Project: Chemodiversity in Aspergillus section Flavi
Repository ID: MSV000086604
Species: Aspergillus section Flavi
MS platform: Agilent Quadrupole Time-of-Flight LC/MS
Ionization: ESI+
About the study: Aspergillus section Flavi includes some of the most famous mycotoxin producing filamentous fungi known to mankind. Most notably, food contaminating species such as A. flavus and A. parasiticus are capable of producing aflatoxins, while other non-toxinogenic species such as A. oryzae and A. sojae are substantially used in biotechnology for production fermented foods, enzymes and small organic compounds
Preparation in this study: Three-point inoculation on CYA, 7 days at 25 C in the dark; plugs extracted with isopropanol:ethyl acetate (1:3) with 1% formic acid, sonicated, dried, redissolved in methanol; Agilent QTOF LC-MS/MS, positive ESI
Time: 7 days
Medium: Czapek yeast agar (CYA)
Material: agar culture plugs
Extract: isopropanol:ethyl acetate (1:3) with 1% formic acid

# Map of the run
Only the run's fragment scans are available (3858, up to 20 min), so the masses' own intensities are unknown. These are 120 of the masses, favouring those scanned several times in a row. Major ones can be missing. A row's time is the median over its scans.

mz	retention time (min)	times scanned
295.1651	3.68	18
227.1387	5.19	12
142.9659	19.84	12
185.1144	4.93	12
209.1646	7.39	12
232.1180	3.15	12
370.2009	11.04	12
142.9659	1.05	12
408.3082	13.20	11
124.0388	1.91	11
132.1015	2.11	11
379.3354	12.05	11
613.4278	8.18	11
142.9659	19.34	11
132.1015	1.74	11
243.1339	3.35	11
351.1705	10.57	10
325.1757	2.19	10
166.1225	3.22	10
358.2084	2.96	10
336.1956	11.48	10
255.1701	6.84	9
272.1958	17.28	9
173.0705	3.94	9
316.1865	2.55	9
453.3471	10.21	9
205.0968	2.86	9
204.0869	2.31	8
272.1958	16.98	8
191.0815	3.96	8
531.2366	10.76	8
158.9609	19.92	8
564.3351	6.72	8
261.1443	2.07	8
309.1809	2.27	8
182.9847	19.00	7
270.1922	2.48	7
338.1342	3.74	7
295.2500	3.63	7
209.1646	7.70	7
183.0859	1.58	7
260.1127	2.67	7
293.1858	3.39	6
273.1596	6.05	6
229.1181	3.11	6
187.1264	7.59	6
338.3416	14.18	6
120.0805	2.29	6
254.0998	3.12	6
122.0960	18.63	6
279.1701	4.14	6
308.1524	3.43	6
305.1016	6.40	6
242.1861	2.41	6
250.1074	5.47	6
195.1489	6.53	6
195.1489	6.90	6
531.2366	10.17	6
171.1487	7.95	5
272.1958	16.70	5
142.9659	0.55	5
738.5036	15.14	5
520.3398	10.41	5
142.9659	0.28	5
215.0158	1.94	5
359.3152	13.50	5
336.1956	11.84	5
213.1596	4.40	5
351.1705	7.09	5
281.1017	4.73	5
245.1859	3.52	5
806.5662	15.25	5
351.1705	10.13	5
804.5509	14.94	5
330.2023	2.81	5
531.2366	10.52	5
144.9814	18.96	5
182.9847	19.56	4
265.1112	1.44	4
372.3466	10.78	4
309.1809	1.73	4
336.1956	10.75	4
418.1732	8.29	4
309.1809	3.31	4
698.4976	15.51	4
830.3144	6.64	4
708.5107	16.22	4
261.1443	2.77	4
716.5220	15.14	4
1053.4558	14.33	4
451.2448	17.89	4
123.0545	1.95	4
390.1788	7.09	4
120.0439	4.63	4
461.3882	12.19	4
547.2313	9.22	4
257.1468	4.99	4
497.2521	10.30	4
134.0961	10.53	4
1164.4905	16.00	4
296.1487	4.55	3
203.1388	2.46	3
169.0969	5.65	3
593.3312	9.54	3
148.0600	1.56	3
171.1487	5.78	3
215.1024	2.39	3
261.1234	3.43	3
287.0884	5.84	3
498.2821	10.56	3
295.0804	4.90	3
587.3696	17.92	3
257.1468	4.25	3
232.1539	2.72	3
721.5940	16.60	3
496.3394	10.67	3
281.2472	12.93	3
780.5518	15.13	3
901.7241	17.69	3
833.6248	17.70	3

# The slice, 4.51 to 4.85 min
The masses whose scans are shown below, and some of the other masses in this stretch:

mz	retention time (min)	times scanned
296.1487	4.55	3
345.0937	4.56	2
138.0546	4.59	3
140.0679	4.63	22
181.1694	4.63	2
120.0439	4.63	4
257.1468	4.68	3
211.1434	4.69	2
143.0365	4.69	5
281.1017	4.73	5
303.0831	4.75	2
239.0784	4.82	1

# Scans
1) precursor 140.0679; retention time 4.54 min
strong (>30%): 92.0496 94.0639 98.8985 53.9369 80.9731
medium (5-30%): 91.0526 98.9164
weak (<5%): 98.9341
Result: Best ion formula, uncertain: C5H11NNaO2+. This scan alone may not settle the call. Much of the strong signal is not assigned to this ion.

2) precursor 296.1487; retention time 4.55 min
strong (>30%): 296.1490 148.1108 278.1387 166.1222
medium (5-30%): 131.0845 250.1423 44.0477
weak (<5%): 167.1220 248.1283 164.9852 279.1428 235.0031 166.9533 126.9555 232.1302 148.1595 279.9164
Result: Likely formula C15H21NO5 ([M+H]+, ion C15H22NO5+).
Peak formulas, by exact mass: 296.1490 C15H22NO5+ (precursor); 278.1387 C15H20NO4+ loss of H2O; 250.1423 C14H20NO3+ loss of CH2O2; 248.1283 C14H18NO3+ loss of CH4O2; 166.1222 C10H16NO+; 148.1108 C10H14N+; 131.0845 C10H11+

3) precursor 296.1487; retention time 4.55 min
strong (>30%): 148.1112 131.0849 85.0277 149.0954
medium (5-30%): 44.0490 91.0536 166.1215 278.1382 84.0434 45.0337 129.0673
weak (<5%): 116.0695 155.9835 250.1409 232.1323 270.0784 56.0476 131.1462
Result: Ion formula C15H22NO5+; adduct and structure open.
Peak formulas, by exact mass: 278.1382 C15H20NO4+ loss of H2O; 166.1215 C10H16NO+; 149.0954 C10H13O+; 148.1112 C10H14N+; 131.0849 C10H11+; 116.0695 C5H10NO2+; 91.0536 C7H7+; 85.0277 C4H5O2+; 84.0434 C4H6NO+; 45.0337 C2H5O+; 44.0490 C2H6N+

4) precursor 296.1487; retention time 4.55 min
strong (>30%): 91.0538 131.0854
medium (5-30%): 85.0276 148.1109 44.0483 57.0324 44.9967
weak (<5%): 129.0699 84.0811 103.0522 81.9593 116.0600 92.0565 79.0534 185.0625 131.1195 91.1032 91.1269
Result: Likely formula C15H21NO5 ([M+H]+, ion C15H22NO5+).
Peak formulas, by exact mass: 148.1109 C10H14N+; 131.0854 C10H11+; 129.0699 C10H9+; 91.0538 C7H7+; 85.0276 C4H5O2+; 57.0324 C3H5O+; 44.9967 CHO2+; 44.0483 C2H6N+

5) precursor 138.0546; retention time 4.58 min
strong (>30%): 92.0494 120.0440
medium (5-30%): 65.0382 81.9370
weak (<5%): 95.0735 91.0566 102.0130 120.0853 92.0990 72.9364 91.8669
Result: Ion formula C7H8NO2+; adduct and structure open. Likely class: Benzene and substituted derivatives.
Peak formulas, by exact mass: 120.0440 C7H6NO+ loss of H2O; 92.0494 C6H6N+ loss of CH2O2; 65.0382 C5H5+ loss of C2H3NO2

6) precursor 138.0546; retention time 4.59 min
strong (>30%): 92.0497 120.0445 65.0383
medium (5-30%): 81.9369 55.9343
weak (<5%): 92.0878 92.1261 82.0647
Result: Ion formula C7H8NO2+; adduct and structure open.
Peak formulas, by exact mass: 120.0445 C7H6NO+ loss of H2O; 92.0497 C6H6N+ loss of CH2O2; 65.0383 C5H5+ loss of C2H3NO2

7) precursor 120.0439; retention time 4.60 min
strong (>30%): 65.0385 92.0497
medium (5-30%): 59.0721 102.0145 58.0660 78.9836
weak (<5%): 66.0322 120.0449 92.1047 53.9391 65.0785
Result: Ion formula C7H6NO+; adduct and structure open. This scan alone may not settle the call.
Peak formulas, by exact mass: 120.0449 C7H6NO+ (precursor); 92.0497 C6H6N+ loss of CO; 65.0385 C5H5+ loss of C2HNO
Chance of each structure: 2-Aminobenzoic acid, Nc1ccccc1C(=O)O as [M+H-H2O]+, p=14%; 2-Hydroxybenzonitrile, N#Cc1ccccc1O as [M+H]+, p=3%; not listed, p=83%

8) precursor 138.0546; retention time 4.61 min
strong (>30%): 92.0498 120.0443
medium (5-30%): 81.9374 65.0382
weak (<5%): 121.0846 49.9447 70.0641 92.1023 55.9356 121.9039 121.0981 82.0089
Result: Ion formula C7H8NO2+; adduct and structure open. Likely class: Benzene and substituted derivatives.
Peak formulas, by exact mass: 120.0443 C7H6NO+ loss of H2O; 92.0498 C6H6N+ loss of CH2O2; 65.0382 C5H5+ loss of C2H3NO2

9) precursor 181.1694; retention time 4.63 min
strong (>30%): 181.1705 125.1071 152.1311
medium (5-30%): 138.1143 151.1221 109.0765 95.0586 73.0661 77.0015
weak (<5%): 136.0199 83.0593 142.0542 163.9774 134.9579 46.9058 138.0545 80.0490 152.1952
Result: Likely formula C11H20N2 ([M+H]+, ion C11H21N2+).
Peak formulas, by exact mass: 181.1705 C11H21N2+ (precursor); 151.1221 C9H15N2+ loss of C2H6; 125.1071 C7H13N2+ loss of C4H8; 109.0765 C6H9N2+ loss of C5H12; 83.0593 C4H7N2+ loss of C7H14
Chance of each structure for C11H20N2 [M+H]+: 2,5-di(butan-2-yl)-1H-imidazole, CCC(C)c1cnc(C(C)CC)[nH]1, p=11%; not listed, p=89%

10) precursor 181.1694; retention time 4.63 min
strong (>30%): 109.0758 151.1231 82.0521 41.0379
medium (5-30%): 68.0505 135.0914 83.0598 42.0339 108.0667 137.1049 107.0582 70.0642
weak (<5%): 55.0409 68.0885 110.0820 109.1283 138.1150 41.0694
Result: Likely formula C11H20N2 ([M+H]+, ion C11H21N2+).
Peak formulas, by exact mass: 151.1231 C9H15N2+ loss of C2H6; 109.0758 C6H9N2+ loss of C5H12; 83.0598 C4H7N2+ loss of C7H14; 70.0642 C4H8N+; 42.0339 C2H4N+; 41.0379 C3H5+

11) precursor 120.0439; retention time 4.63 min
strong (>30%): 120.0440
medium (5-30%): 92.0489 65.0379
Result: Likely formula C7H5NO ([M+H]+, ion C7H6NO+).
Peak formulas, by exact mass: 120.0440 C7H6NO+ (precursor); 92.0489 C6H6N+ loss of CO; 65.0379 C5H5+ loss of C2HNO
Chance of each structure for C7H5NO [M+H]+: Anthranil, c1ccc2nocc2c1, p=19%; not listed, p=81%

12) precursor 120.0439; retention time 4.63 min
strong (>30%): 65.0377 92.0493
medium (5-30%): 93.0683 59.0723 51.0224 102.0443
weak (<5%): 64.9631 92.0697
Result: Likely formula C7H5NO ([M+H]+, ion C7H6NO+).
Peak formulas, by exact mass: 92.0493 C6H6N+ loss of CO; 65.0377 C5H5+ loss of C2HNO; 51.0224 C4H3+ loss of C3H3NO
Chance of each structure: 2-Aminobenzoic acid, Nc1ccccc1C(=O)O as [M+H-H2O]+, p=16%; 2-Hydroxybenzonitrile, N#Cc1ccccc1O as [M+H]+, p=4%; not listed, p=80%

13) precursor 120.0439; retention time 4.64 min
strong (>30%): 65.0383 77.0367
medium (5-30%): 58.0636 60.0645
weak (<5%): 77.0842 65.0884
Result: Ion formula C7H6NO+; adduct and structure open.
Peak formulas, by exact mass: 65.0383 C5H5+ loss of C2HNO

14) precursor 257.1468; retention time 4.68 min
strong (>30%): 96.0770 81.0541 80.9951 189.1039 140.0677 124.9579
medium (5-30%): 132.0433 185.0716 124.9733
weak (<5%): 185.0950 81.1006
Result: Best ion formula, uncertain: C10H22N2NaO4+.

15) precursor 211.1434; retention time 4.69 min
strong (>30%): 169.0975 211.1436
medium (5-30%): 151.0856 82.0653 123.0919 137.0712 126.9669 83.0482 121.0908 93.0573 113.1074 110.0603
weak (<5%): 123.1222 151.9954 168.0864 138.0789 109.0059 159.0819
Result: Likely formula C11H18N2O2 ([M+H]+, ion C11H19N2O2+). Likely class: Diazines.
Peak formulas, by exact mass: 211.1436 C11H19N2O2+ (precursor); 169.0975 C8H13N2O2+ loss of C3H6; 151.0856 C8H11N2O+ loss of C3H8O; 137.0712 C7H9N2O+ loss of C4H10O; 123.0919 C7H11N2+ loss of C4H8O2; 113.1074 C6H13N2+ loss of C5H6O2; 110.0603 C6H8NO+; 83.0482 C5H7O+; 82.0653 C5H8N+
Chance of each structure for C11H18N2O2 [M+H]+: 1-hydroxy-3-(2-methylpropyl)-6-propan-2-ylpyrazin-2-one, CC(C)Cc1ncc(C(C)C)n(O)c1=O, p=25%; 1-hydroxy-6-(2-methylpropyl)-3-propan-2-ylpyrazin-2-one, CC(C)Cc1cnc(C(C)C)c(=O)n1O, p=19%; CC(C)Cc1ncc(C(C)CO)[nH]c1=O (in silico), p=3%; not listed, p=53%

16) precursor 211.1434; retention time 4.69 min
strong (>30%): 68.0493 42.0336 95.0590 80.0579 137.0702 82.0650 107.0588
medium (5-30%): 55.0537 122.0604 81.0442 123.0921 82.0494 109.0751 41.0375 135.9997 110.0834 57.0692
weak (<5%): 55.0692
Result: Likely formula C11H18N2O2 ([M+H]+, ion C11H19N2O2+).
Peak formulas, by exact mass: 137.0702 C7H9N2O+ loss of C4H10O; 123.0921 C7H11N2+ loss of C4H8O2; 122.0604 C7H8NO+ loss of C4H11NO; 109.0751 C6H9N2+; 82.0650 C5H8N+; 81.0442 C4H5N2+; 68.0493 C4H6N+; 57.0692 C4H9+; 55.0537 C4H7+; 42.0336 C2H4N+; 41.0375 C3H5+

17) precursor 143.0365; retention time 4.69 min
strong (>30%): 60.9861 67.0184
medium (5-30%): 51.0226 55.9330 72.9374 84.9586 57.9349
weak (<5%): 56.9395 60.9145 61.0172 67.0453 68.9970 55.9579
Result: By mass alone: 67.0184 C4H3O+, 51.0226 C4H3+.

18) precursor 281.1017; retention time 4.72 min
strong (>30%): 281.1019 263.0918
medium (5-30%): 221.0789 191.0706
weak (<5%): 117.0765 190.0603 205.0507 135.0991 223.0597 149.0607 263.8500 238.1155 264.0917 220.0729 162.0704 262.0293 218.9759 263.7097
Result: Best ion formula, uncertain: C14H17O6+.
Peak formulas, by exact mass: 281.1019 C14H17O6+ (precursor); 263.0918 C14H15O5+ loss of H2O; 223.0597 C11H11O5+ loss of C3H6O; 221.0789 C12H13O4+ loss of C2H4O2; 191.0706 C11H11O3+ loss of C3H6O3

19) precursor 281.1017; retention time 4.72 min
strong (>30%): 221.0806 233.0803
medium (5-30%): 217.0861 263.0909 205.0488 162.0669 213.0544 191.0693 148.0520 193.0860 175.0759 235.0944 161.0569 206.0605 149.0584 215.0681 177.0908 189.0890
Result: Tentatively 3-(2,3-dihydroxypropyl)-6,8-dimethoxyisocoumarin, COc1cc(OC)c2c(=O)oc(CC(O)CO)cc2c1 or a related isomer (C14H16O6, [M+H]+).
Peak formulas, by exact mass: 263.0909 C14H15O5+ loss of H2O; 235.0944 C13H15O4+ loss of CH2O2; 233.0803 C13H13O4+ loss of CH4O2; 221.0806 C12H13O4+ loss of C2H4O2; 217.0861 C13H13O3+ loss of CH2O2 + H2O; 213.0544 C13H9O3+; 205.0488 C11H9O4+ loss of C3H8O2; 193.0860 C11H13O3+ loss of C3H4O3; 191.0693 C11H11O3+ loss of C3H6O3; 177.0908 C11H13O2+; 175.0759 C11H11O2+; 162.0669 C10H10O2+•; 149.0584 C9H9O2+; 148.0520 C9H8O2+•
Chance of each structure for C14H16O6 [M+H]+: 3-(2,3-dihydroxypropyl)-6,8-dimethoxyisocoumarin, COc1cc(OC)c2c(=O)oc(CC(O)CO)cc2c1, p=37%; not listed, p=63%

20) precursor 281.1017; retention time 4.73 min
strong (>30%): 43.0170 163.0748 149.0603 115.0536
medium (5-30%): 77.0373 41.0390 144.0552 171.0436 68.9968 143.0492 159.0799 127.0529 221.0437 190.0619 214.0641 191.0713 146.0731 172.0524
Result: Likely formula C14H16O6 ([M+H]+, ion C14H17O6+).
Peak formulas, by exact mass: 221.0437 C11H9O5+ loss of C3H8O; 190.0619 C11H10O3+•; 172.0524 C11H8O2+•; 171.0436 C11H7O2+; 163.0748 C10H11O2+; 159.0799 C11H11O+; 149.0603 C9H9O2+; 146.0731 C10H10O+•; 143.0492 C10H7O+; 127.0529 C10H7+; 115.0536 C9H7+; 77.0373 C6H5+; 68.9968 C3HO2+; 43.0170 C2H3O+; 41.0390 C3H5+
Chance of each structure for C14H16O6 [M+H]+: Pestalasin c, COc1cc(OC)c2oc(=O)c(CC(O)CO)cc2c1, p=4%; Zhepeiresinol, COc1cc(C2OCC3C(=O)OCC32)cc(OC)c1O, p=4%; COC(=O)C(C(=O)OC)C1CC(O)Oc2ccccc21, p=3%; not listed, p=89%

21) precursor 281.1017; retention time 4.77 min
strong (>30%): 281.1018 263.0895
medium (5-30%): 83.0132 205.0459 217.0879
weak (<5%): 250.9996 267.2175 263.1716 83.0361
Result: Best ion formula, uncertain: C14H17O6+.
Peak formulas, by exact mass: 281.1018 C14H17O6+ (precursor); 263.0895 C14H15O5+ loss of H2O; 83.0132 C4H3O2+
Chance of each structure for C14H16O6 [M+H]+: 3-oxo-2-[(3,4,5-trimethoxyphenyl)methylidene]butanoic acid, COc1cc(C=C(C(C)=O)C(=O)O)cc(OC)c1OC, p=12%; COc1c2c(c(C(=O)O)c(OC)c1OC)C(=O)CCC2, p=3%; not listed, p=85%

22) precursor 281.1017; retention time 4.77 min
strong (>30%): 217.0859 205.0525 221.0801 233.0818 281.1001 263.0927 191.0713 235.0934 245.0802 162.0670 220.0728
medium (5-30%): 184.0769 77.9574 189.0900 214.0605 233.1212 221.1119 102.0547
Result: Best ion formula, uncertain: C14H17O6+. This scan alone may not settle the call.

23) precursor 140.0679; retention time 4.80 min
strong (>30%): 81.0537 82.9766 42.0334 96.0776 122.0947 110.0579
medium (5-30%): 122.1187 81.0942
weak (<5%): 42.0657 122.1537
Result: Likely formula C5H11NO2 ([M+Na]+, ion C5H11NNaO2+). This scan alone may not settle the call.
Peak formulas, by exact mass: 110.0579 C4H9NNaO+ loss of CH2O; 96.0776 C4H11NNa+ loss of CO2; 42.0334 C2H4N+ loss of C3H7NaO2

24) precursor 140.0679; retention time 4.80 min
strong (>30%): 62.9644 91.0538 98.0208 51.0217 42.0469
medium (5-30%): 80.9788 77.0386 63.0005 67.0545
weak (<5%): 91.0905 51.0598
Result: Best ion formula, uncertain: C5H11NNaO2+. This scan alone may not settle the call. Much of the strong signal is not assigned to this ion.

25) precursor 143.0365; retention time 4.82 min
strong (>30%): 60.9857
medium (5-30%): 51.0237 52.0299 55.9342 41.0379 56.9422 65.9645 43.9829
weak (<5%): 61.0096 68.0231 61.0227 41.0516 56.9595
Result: By mass alone: 51.0237 C4H3+, 41.0379 C3H5+.

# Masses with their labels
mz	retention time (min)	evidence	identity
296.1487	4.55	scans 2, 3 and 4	probably C15H21NO5 [M+H]+
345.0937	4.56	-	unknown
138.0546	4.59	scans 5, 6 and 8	C7H8NO2+
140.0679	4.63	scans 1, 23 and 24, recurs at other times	probably C5H11NO2 [M+Na]+ (perhaps background, or a peak's tail)
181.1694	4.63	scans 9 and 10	probably C11H20N2 [M+H]+
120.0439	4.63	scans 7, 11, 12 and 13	probably C7H5NO [M+H]+
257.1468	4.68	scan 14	tentatively C10H22N2NaO4+
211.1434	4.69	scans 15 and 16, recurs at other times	probably C11H18N2O2 [M+H]+ (perhaps background, or a peak's tail)
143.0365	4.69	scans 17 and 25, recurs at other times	unknown (perhaps background, or a peak's tail)
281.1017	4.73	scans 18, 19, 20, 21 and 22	tentatively 3-(2,3-dihydroxypropyl)-6,8-dimethoxyisocoumarin or an isomer, C14H16O6 [M+H]+
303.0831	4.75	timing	probably [M+Na]+ of the molecule that gives 281.1017 (C14H16O6)
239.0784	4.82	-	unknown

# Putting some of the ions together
- At 4.73 min, 2 masses probably come from one molecule, tentatively 3-(2,3-dihydroxypropyl)-6,8-dimethoxyisocoumarin or an isomer (C14H16O6): 281.1017 [M+H]+ and 303.0831 [M+Na]+.